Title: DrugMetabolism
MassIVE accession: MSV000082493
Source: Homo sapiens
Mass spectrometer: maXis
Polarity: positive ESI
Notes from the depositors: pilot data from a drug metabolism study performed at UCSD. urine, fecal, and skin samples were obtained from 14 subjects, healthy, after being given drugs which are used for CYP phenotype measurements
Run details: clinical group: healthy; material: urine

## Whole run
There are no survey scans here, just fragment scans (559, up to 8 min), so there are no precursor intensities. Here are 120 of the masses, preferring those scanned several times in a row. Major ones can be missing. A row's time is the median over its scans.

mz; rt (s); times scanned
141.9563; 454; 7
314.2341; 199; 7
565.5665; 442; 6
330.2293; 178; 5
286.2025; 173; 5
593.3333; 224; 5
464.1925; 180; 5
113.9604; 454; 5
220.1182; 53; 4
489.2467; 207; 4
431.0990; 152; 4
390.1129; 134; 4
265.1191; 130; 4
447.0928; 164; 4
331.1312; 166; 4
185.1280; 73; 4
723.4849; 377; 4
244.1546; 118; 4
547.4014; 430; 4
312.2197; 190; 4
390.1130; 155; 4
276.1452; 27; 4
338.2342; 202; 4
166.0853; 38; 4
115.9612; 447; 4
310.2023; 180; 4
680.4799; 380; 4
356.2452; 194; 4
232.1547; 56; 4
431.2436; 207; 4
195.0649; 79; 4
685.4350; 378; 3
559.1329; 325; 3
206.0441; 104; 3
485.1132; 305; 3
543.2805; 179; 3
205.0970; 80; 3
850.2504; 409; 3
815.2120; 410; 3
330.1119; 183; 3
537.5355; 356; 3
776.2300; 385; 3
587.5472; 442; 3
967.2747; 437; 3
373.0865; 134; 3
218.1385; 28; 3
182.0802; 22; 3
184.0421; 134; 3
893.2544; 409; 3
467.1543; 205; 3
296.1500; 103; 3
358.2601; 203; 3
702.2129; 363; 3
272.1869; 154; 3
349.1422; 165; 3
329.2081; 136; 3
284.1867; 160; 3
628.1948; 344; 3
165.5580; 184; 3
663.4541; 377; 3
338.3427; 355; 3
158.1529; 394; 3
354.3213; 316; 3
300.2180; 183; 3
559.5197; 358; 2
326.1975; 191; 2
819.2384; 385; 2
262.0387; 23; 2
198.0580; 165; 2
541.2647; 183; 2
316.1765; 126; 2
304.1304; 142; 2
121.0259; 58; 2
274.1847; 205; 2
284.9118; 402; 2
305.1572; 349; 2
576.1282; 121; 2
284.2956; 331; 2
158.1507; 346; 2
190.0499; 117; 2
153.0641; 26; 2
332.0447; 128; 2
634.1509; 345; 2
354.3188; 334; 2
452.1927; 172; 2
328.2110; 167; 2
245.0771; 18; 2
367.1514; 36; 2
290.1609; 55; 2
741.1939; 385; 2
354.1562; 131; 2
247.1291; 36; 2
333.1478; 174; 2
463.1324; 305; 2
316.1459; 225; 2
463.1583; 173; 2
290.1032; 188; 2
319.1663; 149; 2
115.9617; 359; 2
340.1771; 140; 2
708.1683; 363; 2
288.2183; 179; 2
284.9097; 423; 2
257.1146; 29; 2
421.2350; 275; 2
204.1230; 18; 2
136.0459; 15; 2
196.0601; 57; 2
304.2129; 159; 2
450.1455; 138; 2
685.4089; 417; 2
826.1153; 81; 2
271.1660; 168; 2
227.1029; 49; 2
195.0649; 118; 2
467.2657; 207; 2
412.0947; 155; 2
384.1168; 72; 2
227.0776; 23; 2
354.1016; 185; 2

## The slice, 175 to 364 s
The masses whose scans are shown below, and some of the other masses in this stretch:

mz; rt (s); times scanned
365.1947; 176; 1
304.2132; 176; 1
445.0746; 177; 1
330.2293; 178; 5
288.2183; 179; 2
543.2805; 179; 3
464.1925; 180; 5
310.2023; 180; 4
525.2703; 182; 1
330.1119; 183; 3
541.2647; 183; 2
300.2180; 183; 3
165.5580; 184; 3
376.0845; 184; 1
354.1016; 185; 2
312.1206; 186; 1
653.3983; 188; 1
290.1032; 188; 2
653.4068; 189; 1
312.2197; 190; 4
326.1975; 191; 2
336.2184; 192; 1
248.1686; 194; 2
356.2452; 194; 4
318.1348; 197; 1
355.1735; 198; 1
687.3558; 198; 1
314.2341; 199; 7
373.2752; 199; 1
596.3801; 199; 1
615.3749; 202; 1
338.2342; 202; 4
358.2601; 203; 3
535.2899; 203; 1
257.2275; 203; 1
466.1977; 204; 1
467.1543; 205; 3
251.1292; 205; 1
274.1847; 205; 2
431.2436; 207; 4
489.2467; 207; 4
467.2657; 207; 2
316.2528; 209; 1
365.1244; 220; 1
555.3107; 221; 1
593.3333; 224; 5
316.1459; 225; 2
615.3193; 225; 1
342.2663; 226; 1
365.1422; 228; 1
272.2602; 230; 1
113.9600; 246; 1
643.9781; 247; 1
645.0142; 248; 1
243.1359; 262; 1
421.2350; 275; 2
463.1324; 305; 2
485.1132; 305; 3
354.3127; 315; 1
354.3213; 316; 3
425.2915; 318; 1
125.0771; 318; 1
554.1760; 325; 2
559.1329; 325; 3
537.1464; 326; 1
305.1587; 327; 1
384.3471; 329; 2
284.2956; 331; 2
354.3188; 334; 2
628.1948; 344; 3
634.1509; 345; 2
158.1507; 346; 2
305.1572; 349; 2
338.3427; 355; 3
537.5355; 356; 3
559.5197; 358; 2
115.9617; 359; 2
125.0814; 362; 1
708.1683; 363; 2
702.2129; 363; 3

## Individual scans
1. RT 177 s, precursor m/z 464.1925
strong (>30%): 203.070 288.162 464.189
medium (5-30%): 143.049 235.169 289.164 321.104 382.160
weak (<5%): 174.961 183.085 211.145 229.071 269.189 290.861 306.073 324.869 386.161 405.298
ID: Ion formula C23H30NO9+; adduct and structure open.

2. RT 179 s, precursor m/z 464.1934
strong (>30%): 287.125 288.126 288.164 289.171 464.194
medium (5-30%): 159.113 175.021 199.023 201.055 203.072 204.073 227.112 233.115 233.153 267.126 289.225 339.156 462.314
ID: Likely formula C23H29NO9 ([M+H]+, ion C23H30NO9+). A better scan would help confirm this. Estimated probability 0.90.
Chance of each structure for C23H29NO9 [M+H]+: COc1cc(C=CC=CC(=O)N2CCCCC2)ccc1OC1OC(C(=O)O)C(O)C(O)C1O (in silico), p=18% | not listed, p=82%
Fragment ions: 175.021 = C6H7O6+ | 199.023 = C8H7O6+ | 201.055 = C12H9O3+ | 227.112 = C8H19O7+ | 233.115 = C14H17O3+ | 233.153 = C15H21O2+ | 287.125 = C17H19O4+ loss of C6H11NO5 | 339.156 = C21H23O4+ loss of C2H7NO5 | 464.194 = C23H30NO9+ (precursor)

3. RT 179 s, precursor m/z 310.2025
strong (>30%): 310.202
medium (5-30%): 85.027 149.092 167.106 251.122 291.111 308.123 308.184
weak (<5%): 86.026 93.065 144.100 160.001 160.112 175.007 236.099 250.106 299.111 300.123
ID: Tentative composition C17H28NO4+.

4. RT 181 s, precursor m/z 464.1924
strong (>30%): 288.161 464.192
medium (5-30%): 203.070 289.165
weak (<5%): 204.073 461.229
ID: Likely formula C23H29NO9 ([M+H]+, ion C23H30NO9+). Estimated probability 0.96.
Chance of each structure for C23H29NO9 [M+H]+: COc1cc(C=CC=CC(=O)N2CCCCC2)ccc1OC1OC(C(=O)O)C(O)C(O)C1O (in silico), p=20% | not listed, p=80%
Fragment ions: 203.070 = C12H11O3+ | 288.161 = C17H22NO3+ loss of C6H8O6 | 464.192 = C23H30NO9+ (precursor)

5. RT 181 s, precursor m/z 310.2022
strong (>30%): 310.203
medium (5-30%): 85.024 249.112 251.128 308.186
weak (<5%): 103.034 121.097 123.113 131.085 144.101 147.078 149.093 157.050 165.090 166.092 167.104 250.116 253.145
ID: Ion formula C17H28NO4+; adduct and structure open.

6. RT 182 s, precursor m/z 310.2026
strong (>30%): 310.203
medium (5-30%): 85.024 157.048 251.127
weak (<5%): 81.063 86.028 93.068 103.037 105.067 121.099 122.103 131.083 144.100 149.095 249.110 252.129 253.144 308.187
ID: Ion formula C17H28NO4+; adduct and structure open.

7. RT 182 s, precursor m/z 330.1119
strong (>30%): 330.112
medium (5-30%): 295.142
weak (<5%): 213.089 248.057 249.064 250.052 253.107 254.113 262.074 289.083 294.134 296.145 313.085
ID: Tentative composition C16H17ClN5O+. Estimated probability 0.63.
Fragment ions: 248.057 = C12H11ClN3O+ loss of C4H6N2 | 253.107 = C14H13N4O+ loss of C2H4ClN | 262.074 = C13H13ClN3O+ loss of C3H4N2 | 289.083 = C14H14ClN4O+ loss of C2H3N | 294.134 = C16H16N5O+ loss of HCl | 313.085 = C16H14ClN4O+ loss of NH3 | 330.112 = C16H17ClN5O+ (precursor)

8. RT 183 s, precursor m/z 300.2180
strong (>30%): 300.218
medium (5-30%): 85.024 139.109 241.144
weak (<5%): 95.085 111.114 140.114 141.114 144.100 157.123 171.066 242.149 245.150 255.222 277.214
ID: Ion formula C16H30NO4+; adduct and structure open. Estimated probability 0.99.
Fragment ions: 95.085 = C7H11+ | 139.109 = C9H15O+ loss of C7H15NO3 | 144.100 = C7H14NO2+ loss of C9H16O2 | 157.123 = C9H17O2+ loss of C7H13NO2 | 171.066 = C8H11O4+ loss of C8H19N | 241.144 = C13H21O4+ loss of C3H9N | 300.218 = C16H30NO4+ (precursor)

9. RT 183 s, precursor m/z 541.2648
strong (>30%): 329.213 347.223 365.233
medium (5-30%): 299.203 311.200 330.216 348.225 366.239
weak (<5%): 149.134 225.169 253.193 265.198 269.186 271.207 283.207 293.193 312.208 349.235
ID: [M+H]+ of C27H40O11; a weak lead is CC12CCC(OC3OC(C(=O)O)C(O)C(O)C3O)CC1CCC1C2C(=O)CC2(C)C1CCC2(O)C(=O)CO or something close to it. Estimated probability 0.50. Class: Steroids and steroid derivatives.
Chance of each structure for C27H40O11 [M+H]+: CC12CCC(OC3OC(C(=O)O)C(O)C(O)C3O)CC1CCC1C2C(=O)CC2(C)C1CCC2(O)C(=O)CO, p=39% | CC12CCC(O)CC1CCC1C2C(=O)CC2(C)C1CCC2(O)C(=O)COC1OC(C(=O)O)C(O)C(O)C1O, p=25% | not listed, p=36%
Fragment ions: 269.186 = C19H25O+ | 293.193 = C14H29O6+ | 311.200 = C21H27O2+ | 347.223 = C21H31O4+ loss of C6H10O7 | 365.233 = C21H33O5+ loss of C6H8O6

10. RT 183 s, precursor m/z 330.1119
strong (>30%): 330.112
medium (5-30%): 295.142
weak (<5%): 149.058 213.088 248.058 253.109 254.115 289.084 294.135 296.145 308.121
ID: Tentative composition C16H17ClN5O+. Estimated probability 0.63.
Fragment ions: 149.058 = C4H10ClN4+ loss of C12H7NO | 248.058 = C12H11ClN3O+ loss of C4H6N2 | 253.109 = C14H13N4O+ loss of C2H4ClN | 289.084 = C14H14ClN4O+ loss of C2H3N | 294.135 = C16H16N5O+ loss of HCl | 330.112 = C16H17ClN5O+ (precursor)

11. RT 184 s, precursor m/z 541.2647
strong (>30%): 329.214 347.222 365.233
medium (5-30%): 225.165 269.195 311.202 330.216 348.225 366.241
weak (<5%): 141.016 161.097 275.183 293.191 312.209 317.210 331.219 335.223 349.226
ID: [M+H]+ of C27H40O11; a weak lead is CC12CCC(OC3OC(C(=O)O)C(O)C(O)C3O)CC1CCC1C2C(=O)CC2(C)C1CCC2(O)C(=O)CO or something close to it. Estimated probability 0.50.
Chance of each structure for C27H40O11 [M+H]+: CC12CCC(OC3OC(C(=O)O)C(O)C(O)C3O)CC1CCC1C2C(=O)CC2(C)C1CCC2(O)C(=O)CO, p=39% | CC12CCC(O)CC1CCC1C2C(=O)CC2(C)C1CCC2(O)C(=O)COC1OC(C(=O)O)C(O)C(O)C1O, p=25% | not listed, p=36%
Fragment ions: 141.016 = C6H5O4+ | 161.097 = C11H13O+ | 317.210 = C20H29O3+ | 335.223 = C20H31O4+ | 347.222 = C21H31O4+ loss of C6H10O7 | 365.233 = C21H33O5+ loss of C6H8O6

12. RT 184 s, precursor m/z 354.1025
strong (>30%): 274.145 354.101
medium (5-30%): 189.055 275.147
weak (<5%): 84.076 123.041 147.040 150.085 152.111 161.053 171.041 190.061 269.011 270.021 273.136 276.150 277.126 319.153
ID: Tentative composition C16H20NO6S+. This spectrum alone may not be enough to confirm it. Estimated probability 0.57.
Fragment ions: 189.055 = C11H9O3+ loss of C5H11NO3S | 269.011 = C11H9O6S+ loss of C5H11N | 274.145 = C16H20NO3+ loss of SO3 | 354.101 = C16H20NO6S+ (precursor)

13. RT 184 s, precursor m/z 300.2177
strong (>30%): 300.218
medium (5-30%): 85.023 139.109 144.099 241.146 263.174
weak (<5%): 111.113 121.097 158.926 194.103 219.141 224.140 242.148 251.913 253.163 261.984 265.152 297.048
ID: Tentative composition C16H30NO4+.

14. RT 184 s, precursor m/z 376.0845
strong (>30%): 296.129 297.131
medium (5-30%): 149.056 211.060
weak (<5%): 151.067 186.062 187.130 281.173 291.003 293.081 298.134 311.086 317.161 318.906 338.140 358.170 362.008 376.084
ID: Ion formula C16H19NNaO6S+; adduct and structure open. Another ion of the same compound would help confirm this. Some main peaks are unassigned, so the spectrum may be mixed.

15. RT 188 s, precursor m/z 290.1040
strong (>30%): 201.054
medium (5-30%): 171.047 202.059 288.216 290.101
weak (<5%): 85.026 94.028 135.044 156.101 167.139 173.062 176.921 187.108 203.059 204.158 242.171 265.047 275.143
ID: Tentative composition C15H16NO5+. Estimated probability 0.64.
Fragment ions: 94.028 = C5H4NO+ loss of C10H12O4 | 201.054 = C12H9O3+ loss of C3H7NO2 | 290.101 = C15H16NO5+ (precursor)

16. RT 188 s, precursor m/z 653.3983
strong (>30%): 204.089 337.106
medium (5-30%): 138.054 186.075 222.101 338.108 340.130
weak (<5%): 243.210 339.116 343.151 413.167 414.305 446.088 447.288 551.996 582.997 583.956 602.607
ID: Likely formula C34H56N2O10 ([M+H]+, ion C34H57N2O10+). A better scan would help confirm this. Estimated probability 0.83.
Chance of each structure for C34H56N2O10 [M+H]+: CC(=O)NC1C(OC2CC3CC(O)CCC3(C)C3CCC4(C)C(C(C)CCC(=O)NCC(=O)O)CCC4C23)OC(CO)C(O)C1O, p=25% | CC(=O)NC1C(OC2CCC3(C)C(C2)CC(O)C2C3CCC3(C)C(C(C)CCC(=O)NCC(=O)O)CCC23)OC(CO)C(O)C1O, p=19% | CC(=O)NC1C(OC2CCC3(C)C(CCC4C3CC(O)C3(C)C(C(C)CCC(=O)NCC(=O)O)CCC43)C2)OC(CO)C(O)C1O, p=6% | not listed, p=50%
Fragment ions: 138.054 = C7H8NO2+ | 186.075 = C8H12NO4+ | 337.106 = C20H17O5+ | 340.130 = C23H18NO2+

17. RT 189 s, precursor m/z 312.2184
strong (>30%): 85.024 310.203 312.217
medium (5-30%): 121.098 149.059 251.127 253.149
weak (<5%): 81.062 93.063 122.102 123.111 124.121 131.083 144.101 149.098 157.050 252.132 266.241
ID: Ion formula C17H30NO4+; adduct and structure open.

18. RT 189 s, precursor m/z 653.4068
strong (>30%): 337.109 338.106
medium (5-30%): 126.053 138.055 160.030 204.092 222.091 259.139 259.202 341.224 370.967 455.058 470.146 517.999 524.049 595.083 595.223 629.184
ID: Likely formula C34H56N2O10 ([M+H]+, ion C34H57N2O10+). A better scan would help confirm this. Estimated probability 0.76.
Chance of each structure for C34H56N2O10 [M+H]+: CC(=O)NC1C(OC2CC3CC(O)CCC3(C)C3CCC4(C)C(C(C)CCC(=O)NCC(=O)O)CCC4C23)OC(CO)C(O)C1O, p=23% | CC(=O)NC1C(OC2CCC3(C)C(C2)CC(O)C2C3CCC3(C)C(C(C)CCC(=O)NCC(=O)O)CCC23)OC(CO)C(O)C1O, p=17% | CC(=O)NC1C(OC2CCC3(C)C(CCC4C3CC(O)C3(C)C(C(C)CCC(=O)NCC(=O)O)CCC43)C2)OC(CO)C(O)C1O, p=6% | not listed, p=54%
Fragment ions: 138.055 = C7H8NO2+ | 222.091 = C15H12NO+ | 338.106 = C12H20NO10+

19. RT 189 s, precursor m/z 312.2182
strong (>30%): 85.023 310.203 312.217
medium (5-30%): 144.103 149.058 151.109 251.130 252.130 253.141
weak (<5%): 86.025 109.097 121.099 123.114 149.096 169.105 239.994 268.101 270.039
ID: Ion formula C17H30NO4+; adduct and structure open.

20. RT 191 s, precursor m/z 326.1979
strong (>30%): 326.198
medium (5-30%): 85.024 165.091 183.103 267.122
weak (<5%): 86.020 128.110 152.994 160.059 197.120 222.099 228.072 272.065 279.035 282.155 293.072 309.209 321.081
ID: Tentative composition C17H28NO5+. A better scan would help confirm this. Estimated probability 0.81.
Fragment ions: 160.059 = C6H10NO4+ loss of C11H18O | 165.091 = C10H13O2+ loss of C7H15NO3 | 267.122 = C14H19O5+ loss of C3H9N | 326.198 = C17H28NO5+ (precursor)

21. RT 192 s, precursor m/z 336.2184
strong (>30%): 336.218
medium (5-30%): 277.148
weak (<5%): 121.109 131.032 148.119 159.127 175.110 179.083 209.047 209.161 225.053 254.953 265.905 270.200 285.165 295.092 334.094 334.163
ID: Ion formula C19H30NO4+; adduct and structure open. A better scan would help confirm this.

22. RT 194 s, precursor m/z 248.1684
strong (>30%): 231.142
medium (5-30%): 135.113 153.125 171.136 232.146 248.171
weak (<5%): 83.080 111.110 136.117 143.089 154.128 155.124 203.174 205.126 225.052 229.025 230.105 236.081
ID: Tentative composition C12H26NO2S+. Another ion of the same compound would help confirm this. Estimated probability 0.79.
Fragment ions: 171.136 = C10H19O2+ loss of C2H7NS | 231.142 = C12H23O2S+ loss of NH3

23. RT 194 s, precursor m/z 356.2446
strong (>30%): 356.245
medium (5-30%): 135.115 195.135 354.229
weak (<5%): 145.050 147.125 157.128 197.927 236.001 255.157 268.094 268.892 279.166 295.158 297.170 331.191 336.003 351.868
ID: Tentative composition C19H34NO5+. A better scan would help confirm this.

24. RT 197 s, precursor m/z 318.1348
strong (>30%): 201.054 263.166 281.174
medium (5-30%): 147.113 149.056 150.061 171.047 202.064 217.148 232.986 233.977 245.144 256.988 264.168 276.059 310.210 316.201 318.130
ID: Tentative composition C17H20NO5+. A better scan would help confirm this. Some main peaks are unassigned, so the spectrum may be mixed.

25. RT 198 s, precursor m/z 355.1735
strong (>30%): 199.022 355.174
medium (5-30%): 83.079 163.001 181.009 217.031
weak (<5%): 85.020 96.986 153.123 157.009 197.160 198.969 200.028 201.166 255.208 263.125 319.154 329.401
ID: Likely formula C16H28O7 ([M+Na]+, ion C16H28NaO7+). Estimated probability 0.81.
Chance of each structure for C16H28O7 [M+Na]+: CC1CCC(C(C)C)C(OC2OC(C(=O)O)C(O)C(O)C2O)C1, p=32% | not listed, p=68%
Fragment ions: 181.009 = C6H6NaO5+ loss of C10H22O2 | 199.022 = C6H8NaO6+ loss of C10H20O | 217.031 = C6H10NaO7+ loss of C10H18 | 355.174 = C16H28NaO7+ (precursor)

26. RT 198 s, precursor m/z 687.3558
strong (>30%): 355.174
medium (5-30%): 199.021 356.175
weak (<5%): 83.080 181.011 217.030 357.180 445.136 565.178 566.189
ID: Elutes with scan 25, and together they fit one molecule, C16H28O7, as [M+Na]+ there and [2M+Na]+ here. The ion is then C32H56NaO14+.
Fragment ions: 217.030 = C6H10NaO7+

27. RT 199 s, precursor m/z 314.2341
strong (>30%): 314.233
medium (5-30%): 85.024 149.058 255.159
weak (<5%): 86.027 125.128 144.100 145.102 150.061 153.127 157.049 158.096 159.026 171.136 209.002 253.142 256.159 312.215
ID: Ion formula C17H32NO4+; adduct and structure open. Estimated probability 0.96.
Fragment ions: 144.100 = C7H14NO2+ loss of C10H18O2 | 149.058 = C9H9O2+ | 153.127 = C10H17O+ loss of C7H15NO3 | 157.049 = C7H9O4+ loss of C10H23N | 158.096 = C11H12N+ | 171.136 = C10H19O2+ loss of C7H13NO2 | 255.159 = C14H23O4+ loss of C3H9N | 314.233 = C17H32NO4+ (precursor)

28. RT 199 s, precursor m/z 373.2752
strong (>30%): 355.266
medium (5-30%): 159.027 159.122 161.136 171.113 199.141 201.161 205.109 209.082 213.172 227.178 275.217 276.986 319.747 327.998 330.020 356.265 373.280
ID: Tentative composition C24H37O3+.

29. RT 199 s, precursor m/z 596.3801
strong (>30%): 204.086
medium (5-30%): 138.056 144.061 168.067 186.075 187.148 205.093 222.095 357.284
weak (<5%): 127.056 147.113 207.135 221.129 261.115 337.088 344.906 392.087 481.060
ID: Likely formula C32H53NO9 ([M+H]+, ion C32H54NO9+). Estimated probability 0.93. Class: Steroids and steroid derivatives.
Chance of each structure for C32H53NO9 [M+H]+: CC(=O)NC1C(OC2CC3C4CCC(C(C)CCC(=O)O)C4(C)CCC3C3(C)CCC(O)CC23)OC(CO)C(O)C1O, p=17% | CC(=O)NC1C(OC2CCC3(C)C(CCC4C3CC(O)C3(C)C(C(C)CCC(=O)O)CCC43)C2)OC(CO)C(O)C1O, p=17% | CC(=O)NC1C(OC2CCC3(C)C(C2)CC(O)C2C3CCC3(C)C(C(C)CCC(=O)O)CCC23)OC(CO)C(O)C1O, p=10% | CC(=O)NC1C(OC2CCC3(C)C(C2)C(O)CC2C4CCC(C(C)CCC(=O)O)C4(C)CCC23)OC(CO)C(O)C1O, p=8% | CC(=O)NC1C(OC2CC3CC(O)CCC3(C)C3CCC4(C)C(C(C)CCC(=O)O)CCC4C23)OC(CO)C(O)C1O, p=7% | not listed, p=41%
Fragment ions: 186.075 = C8H12NO4+ | 187.148 = C14H19+ | 204.086 = C8H14NO5+ | 221.129 = C17H17+ | 222.095 = C8H16NO6+

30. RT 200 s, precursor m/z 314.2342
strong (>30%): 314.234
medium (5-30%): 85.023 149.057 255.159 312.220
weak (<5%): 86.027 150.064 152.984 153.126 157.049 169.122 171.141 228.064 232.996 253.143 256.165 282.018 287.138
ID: Ion formula C17H32NO4+; adduct and structure open. Estimated probability 1.00.
Fragment ions: 149.057 = C9H9O2+ | 153.126 = C10H17O+ loss of C7H15NO3 | 157.049 = C7H9O4+ loss of C10H23N | 169.122 = C10H17O2+ loss of C7H15NO2 | 255.159 = C14H23O4+ loss of C3H9N | 314.234 = C17H32NO4+ (precursor)

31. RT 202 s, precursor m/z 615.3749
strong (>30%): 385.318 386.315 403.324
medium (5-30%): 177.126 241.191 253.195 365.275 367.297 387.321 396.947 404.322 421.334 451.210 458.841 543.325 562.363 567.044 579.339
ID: Ion formula C32H55O11+; adduct and structure open. A better scan would help confirm this.

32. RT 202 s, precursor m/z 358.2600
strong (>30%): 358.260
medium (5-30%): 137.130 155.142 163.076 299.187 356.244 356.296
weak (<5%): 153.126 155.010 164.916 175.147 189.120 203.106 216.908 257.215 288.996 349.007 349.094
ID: Tentative composition C19H36NO5+. A better scan would help confirm this.

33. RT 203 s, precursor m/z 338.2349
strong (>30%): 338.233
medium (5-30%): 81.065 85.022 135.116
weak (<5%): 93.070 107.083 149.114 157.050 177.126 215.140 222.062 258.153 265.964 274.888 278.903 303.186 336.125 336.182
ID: Tentative composition C19H32NO4+. A better scan would help confirm this.

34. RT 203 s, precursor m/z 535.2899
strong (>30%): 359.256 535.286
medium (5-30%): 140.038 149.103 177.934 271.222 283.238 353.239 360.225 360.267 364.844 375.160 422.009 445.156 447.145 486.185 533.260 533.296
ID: Tentative composition C27H44NaO9+. A better scan would help confirm this. Estimated probability 0.72.

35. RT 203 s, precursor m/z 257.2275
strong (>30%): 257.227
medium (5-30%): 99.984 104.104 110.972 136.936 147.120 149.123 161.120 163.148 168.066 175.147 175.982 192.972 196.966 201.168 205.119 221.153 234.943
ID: Tentative composition C19H29+. A better scan would help confirm this.

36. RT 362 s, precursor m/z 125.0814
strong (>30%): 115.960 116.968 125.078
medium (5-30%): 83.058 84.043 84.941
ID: Reads as inorganic or metal-containing ion. Estimated probability 0.80.

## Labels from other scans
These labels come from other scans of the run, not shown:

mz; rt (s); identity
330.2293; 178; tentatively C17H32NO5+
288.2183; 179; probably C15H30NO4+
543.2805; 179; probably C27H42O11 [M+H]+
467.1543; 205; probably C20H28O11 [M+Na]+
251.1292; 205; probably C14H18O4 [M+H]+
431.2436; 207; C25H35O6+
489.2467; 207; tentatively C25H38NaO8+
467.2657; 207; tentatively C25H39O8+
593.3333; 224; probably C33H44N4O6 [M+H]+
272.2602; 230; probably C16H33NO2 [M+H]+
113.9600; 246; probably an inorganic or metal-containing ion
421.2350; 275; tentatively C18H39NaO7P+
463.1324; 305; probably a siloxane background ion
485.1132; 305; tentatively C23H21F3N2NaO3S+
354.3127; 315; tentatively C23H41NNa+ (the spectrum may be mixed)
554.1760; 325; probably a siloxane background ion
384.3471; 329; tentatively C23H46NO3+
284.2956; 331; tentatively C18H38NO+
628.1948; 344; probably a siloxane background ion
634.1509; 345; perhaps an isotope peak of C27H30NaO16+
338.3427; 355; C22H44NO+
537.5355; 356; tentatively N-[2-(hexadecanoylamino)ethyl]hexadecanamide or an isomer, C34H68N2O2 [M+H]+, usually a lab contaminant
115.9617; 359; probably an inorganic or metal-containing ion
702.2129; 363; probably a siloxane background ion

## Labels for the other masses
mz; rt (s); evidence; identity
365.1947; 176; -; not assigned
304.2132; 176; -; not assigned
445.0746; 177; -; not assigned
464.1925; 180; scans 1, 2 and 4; probably C23H29NO9 [M+H]+
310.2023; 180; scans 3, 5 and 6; tentatively C17H28NO4+
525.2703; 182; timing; probably [M+H-H2O]+ of the molecule that gives 543.2805 (C27H42O11)
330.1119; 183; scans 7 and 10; tentatively C16H17ClN5O+
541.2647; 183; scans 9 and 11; tentatively CC12CCC(OC3OC(C(=O)O)C(O)C(O)C3O)CC1CCC1C2C(=O)CC2(C)C1CCC2(O)C(=O)CO or an isomer, C27H40O11 [M+H]+
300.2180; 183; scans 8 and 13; C16H30NO4+
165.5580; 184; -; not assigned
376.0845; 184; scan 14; probably C16H19NNaO6S+ (the spectrum may be mixed)
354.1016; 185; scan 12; tentatively C16H20NO6S+
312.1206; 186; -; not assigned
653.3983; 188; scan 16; probably C34H56N2O10 [M+H]+
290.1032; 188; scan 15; tentatively C15H16NO5+
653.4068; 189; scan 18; probably C34H56N2O10 [M+H]+
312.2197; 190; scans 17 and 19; probably C17H30NO4+
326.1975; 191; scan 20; tentatively C17H28NO5+
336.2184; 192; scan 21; probably C19H30NO4+
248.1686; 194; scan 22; tentatively C12H26NO2S+
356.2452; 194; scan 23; tentatively C19H34NO5+
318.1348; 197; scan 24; tentatively C17H20NO5+ (the spectrum may be mixed)
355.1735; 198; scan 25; probably C16H28O7 [M+Na]+
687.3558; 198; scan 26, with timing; probably [2M+Na]+ of the molecule that gives 355.1735 (C16H28O7)
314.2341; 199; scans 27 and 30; C17H32NO4+
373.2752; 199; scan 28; tentatively C24H37O3+
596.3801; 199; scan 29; probably C32H53NO9 [M+H]+
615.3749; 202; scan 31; probably C32H55O11+
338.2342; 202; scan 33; tentatively C19H32NO4+
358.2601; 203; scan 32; tentatively C19H36NO5+
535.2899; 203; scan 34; tentatively C27H44NaO9+
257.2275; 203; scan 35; tentatively C19H29+
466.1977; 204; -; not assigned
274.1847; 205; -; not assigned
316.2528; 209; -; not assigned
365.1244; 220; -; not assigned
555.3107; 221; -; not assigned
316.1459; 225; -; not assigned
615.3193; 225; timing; probably [M+Na]+ of the molecule that gives 593.3333 (C33H44N4O6)
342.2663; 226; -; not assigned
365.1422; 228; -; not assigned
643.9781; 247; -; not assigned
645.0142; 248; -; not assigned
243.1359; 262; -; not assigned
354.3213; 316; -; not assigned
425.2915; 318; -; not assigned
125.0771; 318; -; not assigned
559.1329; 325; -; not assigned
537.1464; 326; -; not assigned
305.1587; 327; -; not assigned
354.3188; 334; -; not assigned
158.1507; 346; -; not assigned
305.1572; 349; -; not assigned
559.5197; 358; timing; probably [M+Na]+ of the molecule that gives 537.5355 (tentatively N-[2-(hexadecanoylamino)ethyl]hexadecanamide or an isomer), usually a lab contaminant
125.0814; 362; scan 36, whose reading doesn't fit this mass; not assigned
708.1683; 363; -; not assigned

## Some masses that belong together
- At 179 s, 2 masses probably come from one molecule, C27H42O11: 543.2805 [M+H]+ and 525.2703 [M+H-H2O]+.
- At 198 s, 2 masses probably come from one molecule, C16H28O7: 355.1735 [M+Na]+ and 687.3558 [2M+Na]+.
- At 224 s, 2 masses probably come from one molecule, C33H44N4O6: 593.3333 [M+H]+ and 615.3193 [M+Na]+.
- At 356 s, 2 masses probably come from one molecule, tentatively N-[2-(hexadecanoylamino)ethyl]hexadecanamide or an isomer (C34H68N2O2), usually a lab contaminant: 537.5355 [M+H]+ and 559.5197 [M+Na]+.